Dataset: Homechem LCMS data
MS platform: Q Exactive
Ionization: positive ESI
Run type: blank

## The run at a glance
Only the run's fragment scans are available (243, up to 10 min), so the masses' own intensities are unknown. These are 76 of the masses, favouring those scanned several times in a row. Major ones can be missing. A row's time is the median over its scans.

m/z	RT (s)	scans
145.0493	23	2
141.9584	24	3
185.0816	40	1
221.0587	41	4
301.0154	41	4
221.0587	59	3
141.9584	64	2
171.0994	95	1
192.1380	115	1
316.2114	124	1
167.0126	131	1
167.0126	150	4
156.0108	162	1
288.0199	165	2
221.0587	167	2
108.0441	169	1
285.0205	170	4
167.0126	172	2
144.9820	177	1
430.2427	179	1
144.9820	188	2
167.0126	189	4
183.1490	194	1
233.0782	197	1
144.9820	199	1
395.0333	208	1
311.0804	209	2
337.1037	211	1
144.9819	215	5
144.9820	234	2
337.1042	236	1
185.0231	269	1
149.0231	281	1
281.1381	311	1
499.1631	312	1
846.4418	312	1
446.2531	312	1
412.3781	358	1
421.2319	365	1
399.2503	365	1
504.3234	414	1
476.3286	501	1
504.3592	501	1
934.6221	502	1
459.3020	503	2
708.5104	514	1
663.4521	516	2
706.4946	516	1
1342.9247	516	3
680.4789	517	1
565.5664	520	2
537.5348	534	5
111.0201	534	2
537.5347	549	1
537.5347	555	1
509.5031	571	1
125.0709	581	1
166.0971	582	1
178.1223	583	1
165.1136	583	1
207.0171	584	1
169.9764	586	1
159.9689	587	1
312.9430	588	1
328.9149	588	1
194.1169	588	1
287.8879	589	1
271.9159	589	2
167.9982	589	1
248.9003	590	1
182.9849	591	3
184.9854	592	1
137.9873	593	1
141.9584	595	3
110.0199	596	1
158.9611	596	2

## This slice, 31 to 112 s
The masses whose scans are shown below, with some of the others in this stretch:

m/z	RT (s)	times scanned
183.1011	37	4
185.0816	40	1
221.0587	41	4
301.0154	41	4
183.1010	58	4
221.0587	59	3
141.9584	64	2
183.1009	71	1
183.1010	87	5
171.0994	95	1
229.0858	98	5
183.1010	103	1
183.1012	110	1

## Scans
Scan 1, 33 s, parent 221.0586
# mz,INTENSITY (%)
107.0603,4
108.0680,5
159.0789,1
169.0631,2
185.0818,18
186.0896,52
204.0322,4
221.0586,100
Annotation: Composition C10H10ClN4+; not identified further.
Peak assignments:
  221.0586 precursor
  204.0322 C10H7ClN3+ (NH3 lost)
  186.0896 C10H10N4+•
  185.0818 C10H9N4+ (HCl lost)
  107.0603 C6H7N2+ (C4H3ClN2 lost)

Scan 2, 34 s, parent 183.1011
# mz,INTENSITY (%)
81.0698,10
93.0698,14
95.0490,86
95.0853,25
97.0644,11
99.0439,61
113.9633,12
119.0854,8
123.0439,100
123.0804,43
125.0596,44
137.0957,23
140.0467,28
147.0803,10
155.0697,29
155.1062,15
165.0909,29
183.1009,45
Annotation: Composition C10H15O3+; not identified further.
Peak assignments:
  183.1009 precursor
  165.0909 C10H13O2+ (H2O lost)
  155.1062 C9H15O2+ (CO lost)
  155.0697 C8H11O3+ (C2H4 lost)
  147.0803 C10H11O+ (2 H2O lost)
  140.0467 C7H8O3+•
  137.0957 C9H13O+ (CH2O2 lost)
  125.0596 C7H9O2+ (C3H6O lost)
  123.0804 C8H11O+ (C2H4O2 lost)
  123.0439 C7H7O2+ (C3H8O lost)
  119.0854 C9H11+ (CH2O2 + H2O lost)
  99.0439 C5H7O2+ (C5H8O lost)
  97.0644 C6H9O+ (C4H6O2 lost)
  95.0853 C7H11+ (C3H4O3 lost)
  95.0490 C6H7O+ (C4H8O2 lost)
  93.0698 C7H9+ (C3H6O3 lost)
  81.0698 C6H9+ (C4H6O3 lost)

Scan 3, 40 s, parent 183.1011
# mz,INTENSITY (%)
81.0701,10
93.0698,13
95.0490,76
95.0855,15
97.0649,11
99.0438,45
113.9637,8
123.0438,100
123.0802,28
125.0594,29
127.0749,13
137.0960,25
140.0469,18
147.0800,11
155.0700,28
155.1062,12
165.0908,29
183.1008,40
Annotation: Composition C10H15O3+; not identified further.
Peak assignments:
  183.1008 precursor
  165.0908 C10H13O2+ (H2O lost)
  155.1062 C9H15O2+ (CO lost)
  155.0700 C8H11O3+ (C2H4 lost)
  147.0800 C10H11O+ (2 H2O lost)
  140.0469 C7H8O3+•
  137.0960 C9H13O+ (CH2O2 lost)
  127.0749 C7H11O2+ (C3H4O lost)
  125.0594 C7H9O2+ (C3H6O lost)
  123.0802 C8H11O+ (C2H4O2 lost)
  123.0438 C7H7O2+ (C3H8O lost)
  99.0438 C5H7O2+ (C5H8O lost)
  97.0649 C6H9O+ (C4H6O2 lost)
  95.0855 C7H11+ (C3H4O3 lost)
  95.0490 C6H7O+ (C4H8O2 lost)
  93.0698 C7H9+ (C3H6O3 lost)
  81.0701 C6H9+ (C4H6O3 lost)

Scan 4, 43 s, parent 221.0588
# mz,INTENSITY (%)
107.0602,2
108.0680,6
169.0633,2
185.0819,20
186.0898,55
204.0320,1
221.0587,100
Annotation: Composition C10H10ClN4+; not identified further.
Peak assignments:
  221.0587 precursor
  186.0898 C10H10N4+•
  185.0819 C10H9N4+ (HCl lost)
  108.0680 C6H8N2+•
  107.0602 C6H7N2+ (C4H3ClN2 lost)

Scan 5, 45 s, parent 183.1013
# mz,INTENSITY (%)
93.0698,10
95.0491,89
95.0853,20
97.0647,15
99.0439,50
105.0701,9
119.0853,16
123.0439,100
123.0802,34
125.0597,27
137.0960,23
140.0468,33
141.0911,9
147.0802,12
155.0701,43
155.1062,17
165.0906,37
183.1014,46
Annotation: Composition C10H15O3+; not identified further.
Peak assignments:
  183.1014 precursor
  165.0906 C10H13O2+ (H2O lost)
  155.1062 C9H15O2+ (CO lost)
  155.0701 C8H11O3+ (C2H4 lost)
  147.0802 C10H11O+ (2 H2O lost)
  141.0911 C8H13O2+ (C2H2O lost)
  140.0468 C7H8O3+•
  137.0960 C9H13O+ (CH2O2 lost)
  125.0597 C7H9O2+ (C3H6O lost)
  123.0802 C8H11O+ (C2H4O2 lost)
  123.0439 C7H7O2+ (C3H8O lost)
  119.0853 C9H11+ (CH2O2 + H2O lost)
  105.0701 C8H9+ (C2H6O3 lost)
  99.0439 C5H7O2+ (C5H8O lost)
  97.0647 C6H9O+ (C4H6O2 lost)
  95.0853 C7H11+ (C3H4O3 lost)
  95.0491 C6H7O+ (C4H8O2 lost)
  93.0698 C7H9+ (C3H6O3 lost)

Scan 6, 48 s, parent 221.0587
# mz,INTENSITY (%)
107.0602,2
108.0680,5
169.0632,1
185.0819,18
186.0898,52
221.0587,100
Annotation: Composition C10H10ClN4+; not identified further.
Peak assignments:
  221.0587 precursor
  186.0898 C10H10N4+•
  185.0819 C10H9N4+ (HCl lost)

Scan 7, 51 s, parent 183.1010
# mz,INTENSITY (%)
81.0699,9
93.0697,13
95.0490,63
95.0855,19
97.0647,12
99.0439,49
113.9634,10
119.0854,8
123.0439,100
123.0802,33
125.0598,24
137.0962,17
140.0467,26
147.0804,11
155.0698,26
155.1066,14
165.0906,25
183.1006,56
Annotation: Composition C10H15O3+; not identified further.
Peak assignments:
  183.1006 precursor
  165.0906 C10H13O2+ (H2O lost)
  155.1066 C9H15O2+ (CO lost)
  155.0698 C8H11O3+ (C2H4 lost)
  147.0804 C10H11O+ (2 H2O lost)
  140.0467 C7H8O3+•
  137.0962 C9H13O+ (CH2O2 lost)
  125.0598 C7H9O2+ (C3H6O lost)
  123.0802 C8H11O+ (C2H4O2 lost)
  123.0439 C7H7O2+ (C3H8O lost)
  119.0854 C9H11+ (CH2O2 + H2O lost)
  99.0439 C5H7O2+ (C5H8O lost)
  97.0647 C6H9O+ (C4H6O2 lost)
  95.0855 C7H11+ (C3H4O3 lost)
  95.0490 C6H7O+ (C4H8O2 lost)
  93.0697 C7H9+ (C3H6O3 lost)
  81.0699 C6H9+ (C4H6O3 lost)

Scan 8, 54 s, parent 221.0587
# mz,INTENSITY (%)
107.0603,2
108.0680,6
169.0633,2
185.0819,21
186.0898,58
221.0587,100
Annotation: Likely formula C10H9ClN4 ([M+H]+, ion C10H10ClN4+).
Peak assignments:
  221.0587 precursor
  186.0898 C10H10N4+•
  185.0819 C10H9N4+ (HCl lost)
  108.0680 C6H8N2+•
Ranked candidates for C10H9ClN4 [M+H]+:
  0.29 4-N-(6-chloropyridazin-3-yl)benzene-1,4-diamine, Nc1ccc(Nc2ccc(Cl)nn2)cc1
  0.04 4-N-(5-chloropyrimidin-2-yl)benzene-1,4-diamine, Nc1ccc(Nc2ncc(Cl)cn2)cc1
  0.03 Nc1ccc(Nc2nccc(Cl)n2)cc1 (in silico)
  0.64 something else

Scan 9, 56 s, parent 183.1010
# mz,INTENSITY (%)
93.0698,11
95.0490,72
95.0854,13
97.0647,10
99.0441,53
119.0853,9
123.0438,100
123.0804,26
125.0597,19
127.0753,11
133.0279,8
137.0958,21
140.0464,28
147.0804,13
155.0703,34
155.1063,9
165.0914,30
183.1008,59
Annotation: Composition C10H15O3+; not identified further.
Peak assignments:
  183.1008 precursor
  165.0914 C10H13O2+ (H2O lost)
  155.1063 C9H15O2+ (CO lost)
  155.0703 C8H11O3+ (C2H4 lost)
  147.0804 C10H11O+ (2 H2O lost)
  140.0464 C7H8O3+•
  137.0958 C9H13O+ (CH2O2 lost)
  127.0753 C7H11O2+ (C3H4O lost)
  125.0597 C7H9O2+ (C3H6O lost)
  123.0804 C8H11O+ (C2H4O2 lost)
  123.0438 C7H7O2+ (C3H8O lost)
  119.0853 C9H11+ (CH2O2 + H2O lost)
  99.0441 C5H7O2+ (C5H8O lost)
  97.0647 C6H9O+ (C4H6O2 lost)
  95.0854 C7H11+ (C3H4O3 lost)
  95.0490 C6H7O+ (C4H8O2 lost)
  93.0698 C7H9+ (C3H6O3 lost)

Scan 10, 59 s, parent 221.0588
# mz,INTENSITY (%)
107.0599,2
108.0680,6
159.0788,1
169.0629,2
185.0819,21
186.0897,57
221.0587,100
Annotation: Likely formula C10H9ClN4 ([M+H]+, ion C10H10ClN4+).
Peak assignments:
  221.0587 precursor
  186.0897 C10H10N4+•
  185.0819 C10H9N4+ (HCl lost)
Ranked candidates for C10H9ClN4 [M+H]+:
  0.29 4-N-(6-chloropyridazin-3-yl)benzene-1,4-diamine, Nc1ccc(Nc2ccc(Cl)nn2)cc1
  0.04 4-N-(5-chloropyrimidin-2-yl)benzene-1,4-diamine, Nc1ccc(Nc2ncc(Cl)cn2)cc1
  0.03 Nc1ccc(Nc2nccc(Cl)n2)cc1 (in silico)
  0.64 something else

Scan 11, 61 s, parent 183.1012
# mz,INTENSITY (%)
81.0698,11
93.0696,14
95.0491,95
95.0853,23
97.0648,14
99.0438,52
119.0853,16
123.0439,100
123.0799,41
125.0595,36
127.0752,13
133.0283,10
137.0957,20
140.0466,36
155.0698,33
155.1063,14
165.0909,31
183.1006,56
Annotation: Composition C10H15O3+; not identified further.
Peak assignments:
  183.1006 precursor
  165.0909 C10H13O2+ (H2O lost)
  155.1063 C9H15O2+ (CO lost)
  155.0698 C8H11O3+ (C2H4 lost)
  140.0466 C7H8O3+•
  137.0957 C9H13O+ (CH2O2 lost)
  127.0752 C7H11O2+ (C3H4O lost)
  125.0595 C7H9O2+ (C3H6O lost)
  123.0799 C8H11O+ (C2H4O2 lost)
  123.0439 C7H7O2+ (C3H8O lost)
  119.0853 C9H11+ (CH2O2 + H2O lost)
  99.0438 C5H7O2+ (C5H8O lost)
  97.0648 C6H9O+ (C4H6O2 lost)
  95.0853 C7H11+ (C3H4O3 lost)
  95.0491 C6H7O+ (C4H8O2 lost)
  93.0696 C7H9+ (C3H6O3 lost)
  81.0698 C6H9+ (C4H6O3 lost)

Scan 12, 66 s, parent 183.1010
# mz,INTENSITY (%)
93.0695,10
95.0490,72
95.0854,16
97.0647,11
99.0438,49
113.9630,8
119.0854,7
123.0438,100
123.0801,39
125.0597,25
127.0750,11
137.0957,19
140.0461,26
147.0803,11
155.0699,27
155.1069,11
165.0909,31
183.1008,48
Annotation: Composition C10H15O3+; not identified further.
Peak assignments:
  183.1008 precursor
  165.0909 C10H13O2+ (H2O lost)
  155.1069 C9H15O2+ (CO lost)
  155.0699 C8H11O3+ (C2H4 lost)
  147.0803 C10H11O+ (2 H2O lost)
  140.0461 C7H8O3+•
  137.0957 C9H13O+ (CH2O2 lost)
  127.0750 C7H11O2+ (C3H4O lost)
  125.0597 C7H9O2+ (C3H6O lost)
  123.0801 C8H11O+ (C2H4O2 lost)
  123.0438 C7H7O2+ (C3H8O lost)
  119.0854 C9H11+ (CH2O2 + H2O lost)
  99.0438 C5H7O2+ (C5H8O lost)
  97.0647 C6H9O+ (C4H6O2 lost)
  95.0854 C7H11+ (C3H4O3 lost)
  95.0490 C6H7O+ (C4H8O2 lost)
  93.0695 C7H9+ (C3H6O3 lost)

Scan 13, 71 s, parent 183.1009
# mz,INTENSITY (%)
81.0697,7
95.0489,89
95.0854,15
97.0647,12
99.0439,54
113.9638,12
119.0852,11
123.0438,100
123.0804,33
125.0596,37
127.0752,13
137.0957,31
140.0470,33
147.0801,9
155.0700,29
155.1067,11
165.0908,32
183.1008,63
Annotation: Composition C10H15O3+; not identified further.
Peak assignments:
  183.1008 precursor
  165.0908 C10H13O2+ (H2O lost)
  155.1067 C9H15O2+ (CO lost)
  155.0700 C8H11O3+ (C2H4 lost)
  147.0801 C10H11O+ (2 H2O lost)
  140.0470 C7H8O3+•
  137.0957 C9H13O+ (CH2O2 lost)
  127.0752 C7H11O2+ (C3H4O lost)
  125.0596 C7H9O2+ (C3H6O lost)
  123.0804 C8H11O+ (C2H4O2 lost)
  123.0438 C7H7O2+ (C3H8O lost)
  119.0852 C9H11+ (CH2O2 + H2O lost)
  99.0439 C5H7O2+ (C5H8O lost)
  97.0647 C6H9O+ (C4H6O2 lost)
  95.0854 C7H11+ (C3H4O3 lost)
  95.0489 C6H7O+ (C4H8O2 lost)
  81.0697 C6H9+ (C4H6O3 lost)

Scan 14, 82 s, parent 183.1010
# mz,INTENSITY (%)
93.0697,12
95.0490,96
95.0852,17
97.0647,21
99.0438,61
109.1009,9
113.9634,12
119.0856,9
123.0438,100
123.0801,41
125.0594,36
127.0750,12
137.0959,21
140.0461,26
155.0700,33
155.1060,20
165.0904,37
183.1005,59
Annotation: Composition C10H15O3+; not identified further.
Peak assignments:
  183.1005 precursor
  165.0904 C10H13O2+ (H2O lost)
  155.1060 C9H15O2+ (CO lost)
  155.0700 C8H11O3+ (C2H4 lost)
  140.0461 C7H8O3+•
  137.0959 C9H13O+ (CH2O2 lost)
  127.0750 C7H11O2+ (C3H4O lost)
  125.0594 C7H9O2+ (C3H6O lost)
  123.0801 C8H11O+ (C2H4O2 lost)
  123.0438 C7H7O2+ (C3H8O lost)
  119.0856 C9H11+ (CH2O2 + H2O lost)
  109.1009 C8H13+ (C2H2O3 lost)
  99.0438 C5H7O2+ (C5H8O lost)
  97.0647 C6H9O+ (C4H6O2 lost)
  95.0852 C7H11+ (C3H4O3 lost)
  95.0490 C6H7O+ (C4H8O2 lost)
  93.0697 C7H9+ (C3H6O3 lost)

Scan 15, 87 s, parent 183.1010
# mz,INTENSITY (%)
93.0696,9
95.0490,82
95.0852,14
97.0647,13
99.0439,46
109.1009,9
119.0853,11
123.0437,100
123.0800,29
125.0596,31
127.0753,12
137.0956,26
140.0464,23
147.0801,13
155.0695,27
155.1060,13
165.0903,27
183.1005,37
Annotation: Composition C10H15O3+; not identified further.
Peak assignments:
  183.1005 precursor
  165.0903 C10H13O2+ (H2O lost)
  155.1060 C9H15O2+ (CO lost)
  155.0695 C8H11O3+ (C2H4 lost)
  147.0801 C10H11O+ (2 H2O lost)
  140.0464 C7H8O3+•
  137.0956 C9H13O+ (CH2O2 lost)
  127.0753 C7H11O2+ (C3H4O lost)
  125.0596 C7H9O2+ (C3H6O lost)
  123.0800 C8H11O+ (C2H4O2 lost)
  123.0437 C7H7O2+ (C3H8O lost)
  119.0853 C9H11+ (CH2O2 + H2O lost)
  109.1009 C8H13+ (C2H2O3 lost)
  99.0439 C5H7O2+ (C5H8O lost)
  97.0647 C6H9O+ (C4H6O2 lost)
  95.0852 C7H11+ (C3H4O3 lost)
  95.0490 C6H7O+ (C4H8O2 lost)
  93.0696 C7H9+ (C3H6O3 lost)

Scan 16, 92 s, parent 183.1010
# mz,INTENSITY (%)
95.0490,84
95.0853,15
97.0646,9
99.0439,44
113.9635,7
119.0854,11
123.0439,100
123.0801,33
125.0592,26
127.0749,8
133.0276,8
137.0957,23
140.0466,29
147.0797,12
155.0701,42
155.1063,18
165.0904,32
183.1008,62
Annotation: Composition C10H15O3+; not identified further.
Peak assignments:
  183.1008 precursor
  165.0904 C10H13O2+ (H2O lost)
  155.1063 C9H15O2+ (CO lost)
  155.0701 C8H11O3+ (C2H4 lost)
  147.0797 C10H11O+ (2 H2O lost)
  140.0466 C7H8O3+•
  137.0957 C9H13O+ (CH2O2 lost)
  127.0749 C7H11O2+ (C3H4O lost)
  125.0592 C7H9O2+ (C3H6O lost)
  123.0801 C8H11O+ (C2H4O2 lost)
  123.0439 C7H7O2+ (C3H8O lost)
  119.0854 C9H11+ (CH2O2 + H2O lost)
  99.0439 C5H7O2+ (C5H8O lost)
  97.0646 C6H9O+ (C4H6O2 lost)
  95.0853 C7H11+ (C3H4O3 lost)
  95.0490 C6H7O+ (C4H8O2 lost)

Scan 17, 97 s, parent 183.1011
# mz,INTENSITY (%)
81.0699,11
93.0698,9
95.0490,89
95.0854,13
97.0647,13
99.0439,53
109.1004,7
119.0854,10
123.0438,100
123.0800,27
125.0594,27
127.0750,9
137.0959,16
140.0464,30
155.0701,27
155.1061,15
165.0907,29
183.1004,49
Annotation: Composition C10H15O3+; not identified further.
Peak assignments:
  183.1004 precursor
  165.0907 C10H13O2+ (H2O lost)
  155.1061 C9H15O2+ (CO lost)
  155.0701 C8H11O3+ (C2H4 lost)
  140.0464 C7H8O3+•
  137.0959 C9H13O+ (CH2O2 lost)
  127.0750 C7H11O2+ (C3H4O lost)
  125.0594 C7H9O2+ (C3H6O lost)
  123.0800 C8H11O+ (C2H4O2 lost)
  123.0438 C7H7O2+ (C3H8O lost)
  119.0854 C9H11+ (CH2O2 + H2O lost)
  109.1004 C8H13+ (C2H2O3 lost)
  99.0439 C5H7O2+ (C5H8O lost)
  97.0647 C6H9O+ (C4H6O2 lost)
  95.0854 C7H11+ (C3H4O3 lost)
  95.0490 C6H7O+ (C4H8O2 lost)
  93.0698 C7H9+ (C3H6O3 lost)
  81.0699 C6H9+ (C4H6O3 lost)

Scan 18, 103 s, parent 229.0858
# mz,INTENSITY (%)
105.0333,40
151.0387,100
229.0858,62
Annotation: Likely formula C14H12O3 ([M+H]+, ion C14H13O3+).
Peak assignments:
  229.0858 precursor
  151.0387 C8H7O3+ (C6H6 lost)
  105.0333 C7H5O+ (C7H8O2 lost)
Ranked candidates for C14H12O3 [M+H]+:
  0.44 oxybenzone, COc1ccc(C(=O)c2ccccc2)c(O)c1
  0.07 (2-hydroxy-5-methoxyphenyl)-phenylmethanone, COc1ccc(O)c(C(=O)c2ccccc2)c1
  0.04 (4-hydroxy-3-methoxyphenyl)-phenylmethanone, COc1cc(C(=O)c2ccccc2)ccc1O
  0.45 something else

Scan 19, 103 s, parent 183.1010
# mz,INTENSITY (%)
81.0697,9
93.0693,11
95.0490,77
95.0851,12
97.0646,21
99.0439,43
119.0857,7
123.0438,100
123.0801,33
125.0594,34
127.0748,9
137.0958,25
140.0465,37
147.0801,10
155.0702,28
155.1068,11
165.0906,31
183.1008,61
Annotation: Composition C10H15O3+; not identified further.
Peak assignments:
  183.1008 precursor
  165.0906 C10H13O2+ (H2O lost)
  155.1068 C9H15O2+ (CO lost)
  155.0702 C8H11O3+ (C2H4 lost)
  147.0801 C10H11O+ (2 H2O lost)
  140.0465 C7H8O3+•
  137.0958 C9H13O+ (CH2O2 lost)
  127.0748 C7H11O2+ (C3H4O lost)
  125.0594 C7H9O2+ (C3H6O lost)
  123.0801 C8H11O+ (C2H4O2 lost)
  123.0438 C7H7O2+ (C3H8O lost)
  119.0857 C9H11+ (CH2O2 + H2O lost)
  99.0439 C5H7O2+ (C5H8O lost)
  97.0646 C6H9O+ (C4H6O2 lost)
  95.0851 C7H11+ (C3H4O3 lost)
  95.0490 C6H7O+ (C4H8O2 lost)
  93.0693 C7H9+ (C3H6O3 lost)
  81.0697 C6H9+ (C4H6O3 lost)

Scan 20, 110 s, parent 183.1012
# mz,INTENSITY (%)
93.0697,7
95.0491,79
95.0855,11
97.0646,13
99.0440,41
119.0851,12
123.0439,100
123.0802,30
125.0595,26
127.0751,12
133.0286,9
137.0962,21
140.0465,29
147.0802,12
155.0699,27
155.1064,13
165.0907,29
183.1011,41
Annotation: Composition C10H15O3+; not identified further.
Peak assignments:
  183.1011 precursor
  165.0907 C10H13O2+ (H2O lost)
  155.1064 C9H15O2+ (CO lost)
  155.0699 C8H11O3+ (C2H4 lost)
  147.0802 C10H11O+ (2 H2O lost)
  140.0465 C7H8O3+•
  137.0962 C9H13O+ (CH2O2 lost)
  127.0751 C7H11O2+ (C3H4O lost)
  125.0595 C7H9O2+ (C3H6O lost)
  123.0802 C8H11O+ (C2H4O2 lost)
  123.0439 C7H7O2+ (C3H8O lost)
  119.0851 C9H11+ (CH2O2 + H2O lost)
  99.0440 C5H7O2+ (C5H8O lost)
  97.0646 C6H9O+ (C4H6O2 lost)
  95.0855 C7H11+ (C3H4O3 lost)
  95.0491 C6H7O+ (C4H8O2 lost)
  93.0697 C7H9+ (C3H6O3 lost)

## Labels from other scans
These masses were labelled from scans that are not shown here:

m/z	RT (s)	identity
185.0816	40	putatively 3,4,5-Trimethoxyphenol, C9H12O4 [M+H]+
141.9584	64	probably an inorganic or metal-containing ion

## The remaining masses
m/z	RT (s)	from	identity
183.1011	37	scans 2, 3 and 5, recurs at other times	C10H15O3+ (perhaps background, or a peak's tail)
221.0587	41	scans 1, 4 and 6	C10H10ClN4+
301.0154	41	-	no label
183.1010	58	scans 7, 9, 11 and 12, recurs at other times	C10H15O3+ (perhaps background, or a peak's tail)
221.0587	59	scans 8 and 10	probably C10H9ClN4 [M+H]+
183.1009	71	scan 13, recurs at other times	C10H15O3+ (perhaps background, or a peak's tail)
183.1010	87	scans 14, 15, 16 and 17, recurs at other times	C10H15O3+ (perhaps background, or a peak's tail)
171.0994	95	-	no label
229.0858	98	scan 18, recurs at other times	probably C14H12O3 [M+H]+ (perhaps background, or a peak's tail)
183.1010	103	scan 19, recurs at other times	C10H15O3+ (perhaps background, or a peak's tail)
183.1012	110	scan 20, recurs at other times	C10H15O3+ (perhaps background, or a peak's tail)